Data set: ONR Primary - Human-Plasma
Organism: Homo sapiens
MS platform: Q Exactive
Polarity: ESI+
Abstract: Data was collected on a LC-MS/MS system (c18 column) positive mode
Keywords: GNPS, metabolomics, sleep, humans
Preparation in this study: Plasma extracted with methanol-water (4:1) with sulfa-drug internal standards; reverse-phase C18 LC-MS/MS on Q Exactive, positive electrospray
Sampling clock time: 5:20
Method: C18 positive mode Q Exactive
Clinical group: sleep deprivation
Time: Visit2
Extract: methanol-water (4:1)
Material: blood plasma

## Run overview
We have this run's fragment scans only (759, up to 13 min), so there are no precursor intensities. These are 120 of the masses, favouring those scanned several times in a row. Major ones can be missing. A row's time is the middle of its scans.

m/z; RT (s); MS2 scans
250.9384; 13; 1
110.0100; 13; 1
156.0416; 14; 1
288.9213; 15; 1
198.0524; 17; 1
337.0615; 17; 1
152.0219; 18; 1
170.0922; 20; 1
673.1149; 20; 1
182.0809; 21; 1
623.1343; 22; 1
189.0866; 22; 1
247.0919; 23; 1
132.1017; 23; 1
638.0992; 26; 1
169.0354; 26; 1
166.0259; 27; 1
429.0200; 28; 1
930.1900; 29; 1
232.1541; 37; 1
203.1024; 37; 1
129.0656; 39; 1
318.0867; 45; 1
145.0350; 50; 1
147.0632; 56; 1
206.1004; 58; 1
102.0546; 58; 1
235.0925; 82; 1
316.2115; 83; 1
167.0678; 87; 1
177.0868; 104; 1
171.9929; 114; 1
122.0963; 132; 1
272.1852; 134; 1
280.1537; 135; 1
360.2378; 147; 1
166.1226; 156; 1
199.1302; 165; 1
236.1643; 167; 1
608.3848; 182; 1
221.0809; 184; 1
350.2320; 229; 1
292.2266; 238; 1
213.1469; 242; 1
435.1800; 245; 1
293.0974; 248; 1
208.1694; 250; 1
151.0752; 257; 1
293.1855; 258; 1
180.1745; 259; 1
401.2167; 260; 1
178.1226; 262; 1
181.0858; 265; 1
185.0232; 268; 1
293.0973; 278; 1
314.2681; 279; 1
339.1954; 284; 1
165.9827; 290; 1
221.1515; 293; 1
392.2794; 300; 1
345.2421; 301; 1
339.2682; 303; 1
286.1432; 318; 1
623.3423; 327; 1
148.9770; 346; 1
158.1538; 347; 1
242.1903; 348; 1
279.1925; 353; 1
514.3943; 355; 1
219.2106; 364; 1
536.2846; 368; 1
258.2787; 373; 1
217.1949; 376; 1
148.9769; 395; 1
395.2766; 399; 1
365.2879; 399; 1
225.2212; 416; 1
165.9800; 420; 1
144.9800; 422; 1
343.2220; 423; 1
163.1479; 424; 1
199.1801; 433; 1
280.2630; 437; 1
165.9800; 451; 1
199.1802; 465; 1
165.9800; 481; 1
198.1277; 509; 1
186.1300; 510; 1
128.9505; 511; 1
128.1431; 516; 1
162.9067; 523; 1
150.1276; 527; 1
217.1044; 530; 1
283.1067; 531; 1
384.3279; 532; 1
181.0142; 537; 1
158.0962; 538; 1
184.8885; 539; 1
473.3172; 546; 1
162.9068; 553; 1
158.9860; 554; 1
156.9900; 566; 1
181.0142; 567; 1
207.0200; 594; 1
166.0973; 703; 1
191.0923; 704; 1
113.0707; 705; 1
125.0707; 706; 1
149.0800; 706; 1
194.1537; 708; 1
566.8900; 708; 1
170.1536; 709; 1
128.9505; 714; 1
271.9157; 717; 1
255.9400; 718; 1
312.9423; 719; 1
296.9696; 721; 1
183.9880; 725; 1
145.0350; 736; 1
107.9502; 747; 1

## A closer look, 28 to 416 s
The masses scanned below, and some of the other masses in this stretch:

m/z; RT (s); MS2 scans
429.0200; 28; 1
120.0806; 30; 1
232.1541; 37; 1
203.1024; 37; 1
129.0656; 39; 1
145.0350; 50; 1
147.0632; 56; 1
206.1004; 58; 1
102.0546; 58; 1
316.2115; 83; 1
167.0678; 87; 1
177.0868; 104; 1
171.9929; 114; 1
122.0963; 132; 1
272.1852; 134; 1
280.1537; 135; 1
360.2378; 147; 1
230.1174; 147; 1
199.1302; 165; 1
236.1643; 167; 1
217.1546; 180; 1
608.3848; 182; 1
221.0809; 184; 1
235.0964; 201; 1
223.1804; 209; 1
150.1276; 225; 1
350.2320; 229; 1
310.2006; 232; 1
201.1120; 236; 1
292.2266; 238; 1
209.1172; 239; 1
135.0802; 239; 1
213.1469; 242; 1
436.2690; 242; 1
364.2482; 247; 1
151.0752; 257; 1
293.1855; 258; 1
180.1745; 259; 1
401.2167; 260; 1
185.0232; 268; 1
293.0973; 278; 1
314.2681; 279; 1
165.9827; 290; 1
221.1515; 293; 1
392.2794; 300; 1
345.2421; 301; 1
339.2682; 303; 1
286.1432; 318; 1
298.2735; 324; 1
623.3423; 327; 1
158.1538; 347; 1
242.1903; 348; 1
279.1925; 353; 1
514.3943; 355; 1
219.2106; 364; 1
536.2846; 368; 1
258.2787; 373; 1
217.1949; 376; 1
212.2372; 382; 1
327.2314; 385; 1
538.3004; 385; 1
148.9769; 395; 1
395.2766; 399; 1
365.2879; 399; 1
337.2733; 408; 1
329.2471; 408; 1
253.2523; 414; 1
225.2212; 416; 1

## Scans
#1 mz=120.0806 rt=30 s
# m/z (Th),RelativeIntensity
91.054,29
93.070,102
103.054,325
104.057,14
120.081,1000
Composition C8H10N+; not identified further. Estimated probability 1.00.
Peaks:
m/z 91.054 C7H7+ (CH3N lost)
m/z 93.070 C7H9+ (HCN lost)
m/z 103.054 C8H7+ (NH3 lost)
m/z 120.081 precursor

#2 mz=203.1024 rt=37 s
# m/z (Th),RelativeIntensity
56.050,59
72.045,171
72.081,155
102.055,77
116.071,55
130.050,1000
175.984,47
Composition C8H15N2O4+; not identified further. Estimated probability 0.99. Likely class: Carboxylic acids and derivatives.
Peaks:
m/z 56.050 C3H6N+
m/z 72.045 C3H6NO+
m/z 72.081 C4H10N+
m/z 102.055 C4H8NO2+
m/z 116.071 C5H10NO2+ (C3H5NO2 lost)
m/z 130.050 C5H8NO3+ (C3H7NO lost)

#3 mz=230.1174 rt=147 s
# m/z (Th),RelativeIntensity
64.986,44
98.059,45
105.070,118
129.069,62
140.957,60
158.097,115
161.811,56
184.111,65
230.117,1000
Composition C14H16NO2+; not identified further. Estimated probability 0.93.
Ranked candidates for C14H15NO2 [M+H]+:
O=C1C=CCCN1C(=O)CCc1ccccc1, p=16%
none of these, p=84%
Peaks:
m/z 98.059 C5H8NO+
m/z 105.070 C8H9+
m/z 129.069 C10H9+
m/z 158.097 C11H12N+ (C3H4O2 lost)
m/z 230.117 precursor

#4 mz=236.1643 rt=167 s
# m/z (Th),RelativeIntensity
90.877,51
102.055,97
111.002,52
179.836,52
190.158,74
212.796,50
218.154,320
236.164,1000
Composition C14H22NO2+; not identified further. Estimated probability 0.99.
Peaks:
m/z 102.055 C4H8NO2+
m/z 190.158 C13H20N+ (CH2O2 lost)
m/z 218.154 C14H20NO+ (H2O lost)
m/z 236.164 precursor

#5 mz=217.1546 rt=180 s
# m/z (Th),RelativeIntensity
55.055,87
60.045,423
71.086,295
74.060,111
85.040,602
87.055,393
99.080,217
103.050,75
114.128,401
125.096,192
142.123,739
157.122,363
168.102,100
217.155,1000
Level 3: related to the [M+NH4]+ ion of prima-1, O=C1C2CCN(CC2)C1(CO)CO, with +CH2 (+14.0157 Da). So [M+NH4]+ of C10H17NO3. Likely change: one more CH2 (methylated form or homolog). The link is tentative.
Peaks:
m/z 55.055 C4H7+
m/z 60.045 C2H6NO+
m/z 71.086 C5H11+
m/z 74.060 C3H8NO+
m/z 85.040 C3H5N2O+
m/z 87.055 C3H7N2O+
m/z 99.080 C6H11O+
m/z 103.050 C3H7N2O2+
m/z 114.128 C7H16N+
m/z 125.096 C8H13O+ (C2H8N2O2 lost)
m/z 142.123 C8H16NO+ (C2H5NO2 lost)
m/z 157.122 C9H17O2+ (CH4N2O lost)
m/z 168.102 C9H14NO2+
m/z 217.155 precursor

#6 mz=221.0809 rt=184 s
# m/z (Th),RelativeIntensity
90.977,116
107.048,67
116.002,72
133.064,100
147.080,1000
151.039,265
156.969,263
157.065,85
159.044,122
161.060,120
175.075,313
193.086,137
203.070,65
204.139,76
Composition C12H13O4+; not identified further. Estimated probability 1.00.
Peaks:
m/z 107.048 C7H7O+
m/z 133.064 C9H9O+ (C3H4O3 lost)
m/z 147.080 C10H11O+ (C2H2O3 lost)
m/z 151.039 C8H7O3+ (C4H6O lost)
m/z 157.065 C11H9O+ (CH2O2 + H2O lost)
m/z 159.044 C10H7O2+ (C2H6O2 lost)
m/z 161.060 C10H9O2+ (C2H4O2 lost)
m/z 175.075 C11H11O2+ (CH2O2 lost)
m/z 193.086 C11H13O3+ (CO lost)
m/z 203.070 C12H11O3+ (H2O lost)

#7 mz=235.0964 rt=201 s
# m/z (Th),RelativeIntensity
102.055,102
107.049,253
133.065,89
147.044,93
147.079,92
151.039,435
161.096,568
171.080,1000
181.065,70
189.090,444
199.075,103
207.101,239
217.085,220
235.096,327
Likely formula C13H14O4 ([M+H]+, ion C13H15O4+). Estimated probability 0.88.
Peaks:
m/z 107.049 C7H7O+
m/z 133.065 C9H9O+
m/z 147.044 C9H7O2+ (C4H8O2 lost)
m/z 147.079 C10H11O+ (C3H4O3 lost)
m/z 151.039 C8H7O3+ (C5H8O lost)
m/z 161.096 C11H13O+ (C2H2O3 lost)
m/z 171.080 C12H11O+ (CH2O2 + H2O lost)
m/z 181.065 C13H9O+ (3 H2O lost)
m/z 189.090 C12H13O2+ (CH2O2 lost)
m/z 199.075 C13H11O2+ (2 H2O lost)
m/z 207.101 C12H15O3+ (CO lost)
m/z 217.085 C13H13O3+ (H2O lost)
m/z 235.096 precursor

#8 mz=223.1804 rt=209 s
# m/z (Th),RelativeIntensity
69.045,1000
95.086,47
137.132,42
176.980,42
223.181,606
Likely formula C13H22N2O ([M+H]+, ion C13H23N2O+). Estimated probability 0.95.
Ranked candidates for C13H22N2O [M+H]+:
1-imidazol-1-yldecan-1-one, CCCCCCCCCC(=O)n1ccnc1, p=9%
5-imidazol-1-yl-5-methyl-2-propan-2-ylcyclohexan-1-ol, CC(C)C1CCC(C)(n2ccnc2)CC1O, p=4%
none of these, p=87%
Peaks:
m/z 69.045 C3H5N2+
m/z 95.086 C7H11+
m/z 137.132 C10H17+ (C3H6N2O lost)
m/z 223.181 precursor

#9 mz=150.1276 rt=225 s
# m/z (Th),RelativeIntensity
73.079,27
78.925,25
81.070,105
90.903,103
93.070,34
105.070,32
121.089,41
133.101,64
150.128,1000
Composition C10H16N+; not identified further. Estimated probability 0.99.
Peaks:
m/z 81.070 C6H9+ (C4H7N lost)
m/z 93.070 C7H9+ (C3H7N lost)
m/z 105.070 C8H9+ (C2H7N lost)
m/z 121.089 C8H11N+•
m/z 133.101 C10H13+ (NH3 lost)
m/z 150.128 precursor

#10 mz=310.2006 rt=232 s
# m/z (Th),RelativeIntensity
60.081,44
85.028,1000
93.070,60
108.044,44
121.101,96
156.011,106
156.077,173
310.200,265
Composition C17H28NO4+; not identified further. Estimated probability 0.94. Likely class: Fatty Acyls.
Peaks:
m/z 60.081 C3H10N+
m/z 85.028 C4H5O2+
m/z 93.070 C7H9+
m/z 108.044 C6H6NO+
m/z 121.101 C9H13+
m/z 310.200 precursor

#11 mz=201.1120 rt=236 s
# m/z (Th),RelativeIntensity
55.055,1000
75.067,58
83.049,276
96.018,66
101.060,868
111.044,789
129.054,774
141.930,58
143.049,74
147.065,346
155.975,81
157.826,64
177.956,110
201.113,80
Composition C10H17O4+; not identified further. Estimated probability 1.00.
Peaks:
m/z 55.055 C4H7+
m/z 83.049 C5H7O+
m/z 101.060 C5H9O2+
m/z 111.044 C6H7O2+ (C4H10O2 lost)
m/z 129.054 C6H9O3+ (C4H8O lost)
m/z 147.065 C6H11O4+ (C4H6 lost)
m/z 201.113 precursor

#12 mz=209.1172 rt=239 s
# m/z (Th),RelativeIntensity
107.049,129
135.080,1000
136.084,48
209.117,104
Composition C12H17O3+; not identified further. Estimated probability 0.99.
Peaks:
m/z 107.049 C7H7O+
m/z 135.080 C9H11O+ (C3H6O2 lost)
m/z 209.117 precursor

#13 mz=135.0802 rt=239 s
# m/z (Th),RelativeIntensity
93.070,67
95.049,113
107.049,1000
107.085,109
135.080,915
Composition C9H11O+; not identified further. Estimated probability 1.00.
Peaks:
m/z 93.070 C7H9+ (C2H2O lost)
m/z 95.049 C6H7O+ (C3H4 lost)
m/z 107.049 C7H7O+ (C2H4 lost)
m/z 107.085 C8H11+ (CO lost)
m/z 135.080 precursor

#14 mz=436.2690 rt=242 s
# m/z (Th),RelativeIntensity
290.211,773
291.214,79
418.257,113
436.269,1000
Likely formula C24H37NO6 ([M+H]+, ion C24H38NO6+). Estimated probability 0.76.
Peaks:
m/z 290.211 C18H28NO2+
m/z 418.257 C24H36NO5+ (H2O lost)
m/z 436.269 precursor

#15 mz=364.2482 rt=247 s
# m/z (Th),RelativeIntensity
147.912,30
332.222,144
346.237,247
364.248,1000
Composition C21H34NO4+; not identified further. Estimated probability 0.97.
Ranked candidates for C21H33NO4 [M+H]+:
Cardiopetalidine, CCN1CC2(C)CCC(O)C34C5CC6CCC(O)(C5C6O)C(O)(CC23)C14, p=22%
COc1cc2c(cc1OCCCO)CCN1CC(CC(C)C)C(O)CC21, p=6%
CCN1CC2(C)CCC(O)C34C1C(CC23)C1(O)CC2(OC)CC4C21CO, p=4%
none of these, p=68%
Peaks:
m/z 332.222 C20H30NO3+ (CH4O lost)
m/z 346.237 C21H32NO3+ (H2O lost)
m/z 364.248 precursor

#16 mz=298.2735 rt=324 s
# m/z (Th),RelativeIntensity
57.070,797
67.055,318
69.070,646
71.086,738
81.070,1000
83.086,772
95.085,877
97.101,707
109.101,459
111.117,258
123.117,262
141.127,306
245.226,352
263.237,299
Composition C18H36NO2+; not identified further. Estimated probability 1.00.
Peaks:
m/z 57.070 C4H9+
m/z 67.055 C5H7+
m/z 69.070 C5H9+
m/z 71.086 C5H11+
m/z 81.070 C6H9+
m/z 83.086 C6H11+
m/z 95.085 C7H11+
m/z 97.101 C7H13+
m/z 109.101 C8H13+
m/z 111.117 C8H15+
m/z 123.117 C9H15+
m/z 141.127 C9H17O+
m/z 245.226 C18H29+ (2 H2O + NH3 lost)
m/z 263.237 C18H31O+ (H2O + NH3 lost)

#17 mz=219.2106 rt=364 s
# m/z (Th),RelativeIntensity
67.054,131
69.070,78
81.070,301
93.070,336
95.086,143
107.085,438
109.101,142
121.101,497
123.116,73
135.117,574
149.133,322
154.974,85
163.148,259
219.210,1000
Composition C16H27+; not identified further. Estimated probability 1.00.
Peaks:
m/z 67.054 C5H7+
m/z 69.070 C5H9+
m/z 81.070 C6H9+
m/z 93.070 C7H9+
m/z 95.086 C7H11+
m/z 107.085 C8H11+
m/z 109.101 C8H13+
m/z 121.101 C9H13+ (C7H14 lost)
m/z 123.116 C9H15+ (C7H12 lost)
m/z 135.117 C10H15+ (C6H12 lost)
m/z 149.133 C11H17+ (C5H10 lost)
m/z 163.148 C12H19+ (C4H8 lost)
m/z 219.210 precursor

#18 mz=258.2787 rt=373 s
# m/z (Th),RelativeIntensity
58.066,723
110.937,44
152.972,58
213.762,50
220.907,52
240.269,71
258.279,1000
Composition C16H36NO+; not identified further. Estimated probability 0.97.
Peaks:
m/z 58.066 C3H8N+
m/z 240.269 C16H34N+ (H2O lost)
m/z 258.279 precursor

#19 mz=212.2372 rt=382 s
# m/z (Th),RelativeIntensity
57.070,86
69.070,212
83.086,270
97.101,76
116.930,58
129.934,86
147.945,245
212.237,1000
Composition C14H30N+; not identified further. Estimated probability 1.00.
Peaks:
m/z 57.070 C4H9+
m/z 69.070 C5H9+
m/z 83.086 C6H11+
m/z 97.101 C7H13+
m/z 212.237 precursor

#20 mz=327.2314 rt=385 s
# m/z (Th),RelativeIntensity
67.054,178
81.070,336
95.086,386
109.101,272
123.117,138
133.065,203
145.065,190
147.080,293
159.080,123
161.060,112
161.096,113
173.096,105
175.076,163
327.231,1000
Composition C22H31O2+; not identified further. Estimated probability 1.00.
Peaks:
m/z 67.054 C5H7+
m/z 81.070 C6H9+
m/z 95.086 C7H11+
m/z 109.101 C8H13+
m/z 123.117 C9H15+
m/z 133.065 C9H9O+
m/z 145.065 C10H9O+
m/z 147.080 C10H11O+
m/z 159.080 C11H11O+
m/z 161.060 C10H9O2+
m/z 161.096 C11H13O+
m/z 173.096 C12H13O+
m/z 175.076 C11H11O2+
m/z 327.231 precursor

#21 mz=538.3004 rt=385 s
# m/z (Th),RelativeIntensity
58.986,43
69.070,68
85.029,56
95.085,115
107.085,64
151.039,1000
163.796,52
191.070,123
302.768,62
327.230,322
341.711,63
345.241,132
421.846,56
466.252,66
Likely formula C28H40O9 ([M+NH4]+, ion C28H44NO9+). Estimated probability 0.94.
Peaks:
m/z 69.070 C5H9+
m/z 85.029 C4H5O2+
m/z 95.085 C7H11+
m/z 107.085 C8H11+
m/z 151.039 C8H7O3+
m/z 191.070 C11H11O3+
m/z 327.230 C22H31O2+
m/z 345.241 C22H33O3+

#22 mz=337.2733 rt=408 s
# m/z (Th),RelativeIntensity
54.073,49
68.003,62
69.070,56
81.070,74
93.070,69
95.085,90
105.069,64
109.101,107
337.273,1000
Pregnanetriol, CC(O)C1(O)CCC2C3CCC4CC(O)CCC4(C)C3CCC21C; C21H36O3, [M+H]+. No standard was run. Estimated probability 0.96. Likely class: Steroids and steroid derivatives.
Ranked candidates for C21H36O3 [M+H]+:
Pregnanetriol, CC(O)C1(O)CCC2C3CCC4CC(O)CCC4(C)C3CCC21C, p=96%
none of these, p=4%
Peaks:
m/z 69.070 C5H9+
m/z 81.070 C6H9+
m/z 93.070 C7H9+
m/z 95.085 C7H11+
m/z 105.069 C8H9+
m/z 109.101 C8H13+
m/z 337.273 precursor

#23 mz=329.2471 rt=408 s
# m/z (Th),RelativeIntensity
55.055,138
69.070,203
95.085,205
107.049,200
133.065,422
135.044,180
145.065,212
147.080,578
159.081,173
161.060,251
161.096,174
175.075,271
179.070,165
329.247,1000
Composition C22H33O2+; not identified further. Estimated probability 1.00.
Peaks:
m/z 55.055 C4H7+
m/z 69.070 C5H9+
m/z 95.085 C7H11+
m/z 107.049 C7H7O+
m/z 133.065 C9H9O+
m/z 135.044 C8H7O2+
m/z 145.065 C10H9O+
m/z 147.080 C10H11O+
m/z 159.081 C11H11O+
m/z 161.060 C10H9O2+
m/z 161.096 C11H13O+
m/z 175.075 C11H11O2+
m/z 329.247 precursor

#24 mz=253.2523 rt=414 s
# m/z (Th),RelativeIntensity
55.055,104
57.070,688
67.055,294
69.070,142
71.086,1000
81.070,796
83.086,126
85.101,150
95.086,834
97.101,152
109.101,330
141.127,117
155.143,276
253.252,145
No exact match. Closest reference: stearic acid, CCCCCCCCCCCCCCCCCC(=O)O ([M+H-H2O]+ 267.2682), shifted by -14.0157 (-CH2). Ion formula C17H33O+. The formula is firmer than the structure.
Peaks:
m/z 55.055 C4H7+
m/z 57.070 C4H9+
m/z 67.055 C5H7+
m/z 69.070 C5H9+
m/z 71.086 C5H11+
m/z 81.070 C6H9+
m/z 83.086 C6H11+
m/z 85.101 C6H13+
m/z 95.086 C7H11+
m/z 97.101 C7H13+
m/z 109.101 C8H13+
m/z 253.252 precursor

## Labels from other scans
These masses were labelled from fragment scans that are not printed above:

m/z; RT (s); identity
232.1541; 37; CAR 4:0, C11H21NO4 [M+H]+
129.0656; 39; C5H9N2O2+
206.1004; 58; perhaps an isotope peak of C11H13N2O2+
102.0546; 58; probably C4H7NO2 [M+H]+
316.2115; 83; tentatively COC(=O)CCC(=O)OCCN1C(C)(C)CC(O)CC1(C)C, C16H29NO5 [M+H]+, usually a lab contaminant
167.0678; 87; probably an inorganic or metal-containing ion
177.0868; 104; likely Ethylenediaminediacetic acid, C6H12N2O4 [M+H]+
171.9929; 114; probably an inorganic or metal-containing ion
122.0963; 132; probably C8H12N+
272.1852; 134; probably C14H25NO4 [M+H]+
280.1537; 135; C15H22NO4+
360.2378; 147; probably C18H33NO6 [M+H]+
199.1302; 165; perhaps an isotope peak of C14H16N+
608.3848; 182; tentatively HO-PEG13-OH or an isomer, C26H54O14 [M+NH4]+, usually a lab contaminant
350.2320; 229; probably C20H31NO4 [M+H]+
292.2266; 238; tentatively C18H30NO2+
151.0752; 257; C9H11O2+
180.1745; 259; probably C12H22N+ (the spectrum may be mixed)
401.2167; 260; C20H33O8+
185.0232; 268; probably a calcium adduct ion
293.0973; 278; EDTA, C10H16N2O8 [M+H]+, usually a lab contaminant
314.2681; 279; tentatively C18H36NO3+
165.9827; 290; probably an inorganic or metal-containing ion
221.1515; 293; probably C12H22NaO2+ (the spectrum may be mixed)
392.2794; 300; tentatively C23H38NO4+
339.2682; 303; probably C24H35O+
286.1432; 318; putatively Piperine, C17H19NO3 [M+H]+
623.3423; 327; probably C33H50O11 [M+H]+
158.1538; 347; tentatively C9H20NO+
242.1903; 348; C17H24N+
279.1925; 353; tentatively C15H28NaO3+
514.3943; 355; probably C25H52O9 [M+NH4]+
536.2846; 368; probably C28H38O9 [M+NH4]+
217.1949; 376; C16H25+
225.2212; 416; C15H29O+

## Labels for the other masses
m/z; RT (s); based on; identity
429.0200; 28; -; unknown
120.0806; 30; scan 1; C8H10N+
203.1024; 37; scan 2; C8H15N2O4+
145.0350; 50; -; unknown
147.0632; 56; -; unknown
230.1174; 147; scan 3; C14H16NO2+
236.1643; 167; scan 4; C14H22NO2+
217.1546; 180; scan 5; probably C10H17NO3 [M+NH4]+
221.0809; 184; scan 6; C12H13O4+
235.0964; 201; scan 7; probably C13H14O4 [M+H]+
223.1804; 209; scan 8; probably C13H22N2O [M+H]+
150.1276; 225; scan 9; C10H16N+
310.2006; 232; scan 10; C17H28NO4+
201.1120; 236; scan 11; C10H17O4+
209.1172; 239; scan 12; C12H17O3+
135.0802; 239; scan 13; C9H11O+
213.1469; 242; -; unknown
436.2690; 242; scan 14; probably C24H37NO6 [M+H]+
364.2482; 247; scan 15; C21H34NO4+
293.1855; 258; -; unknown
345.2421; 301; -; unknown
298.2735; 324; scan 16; C18H36NO2+
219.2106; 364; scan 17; C16H27+
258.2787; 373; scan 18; C16H36NO+
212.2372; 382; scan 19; C14H30N+
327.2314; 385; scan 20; C22H31O2+
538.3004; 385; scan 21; probably C28H40O9 [M+NH4]+
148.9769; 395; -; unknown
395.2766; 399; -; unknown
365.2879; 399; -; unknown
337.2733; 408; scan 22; Pregnanetriol, C21H36O3 [M+H]+
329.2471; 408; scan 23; C22H33O2+
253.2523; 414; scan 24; C17H33O+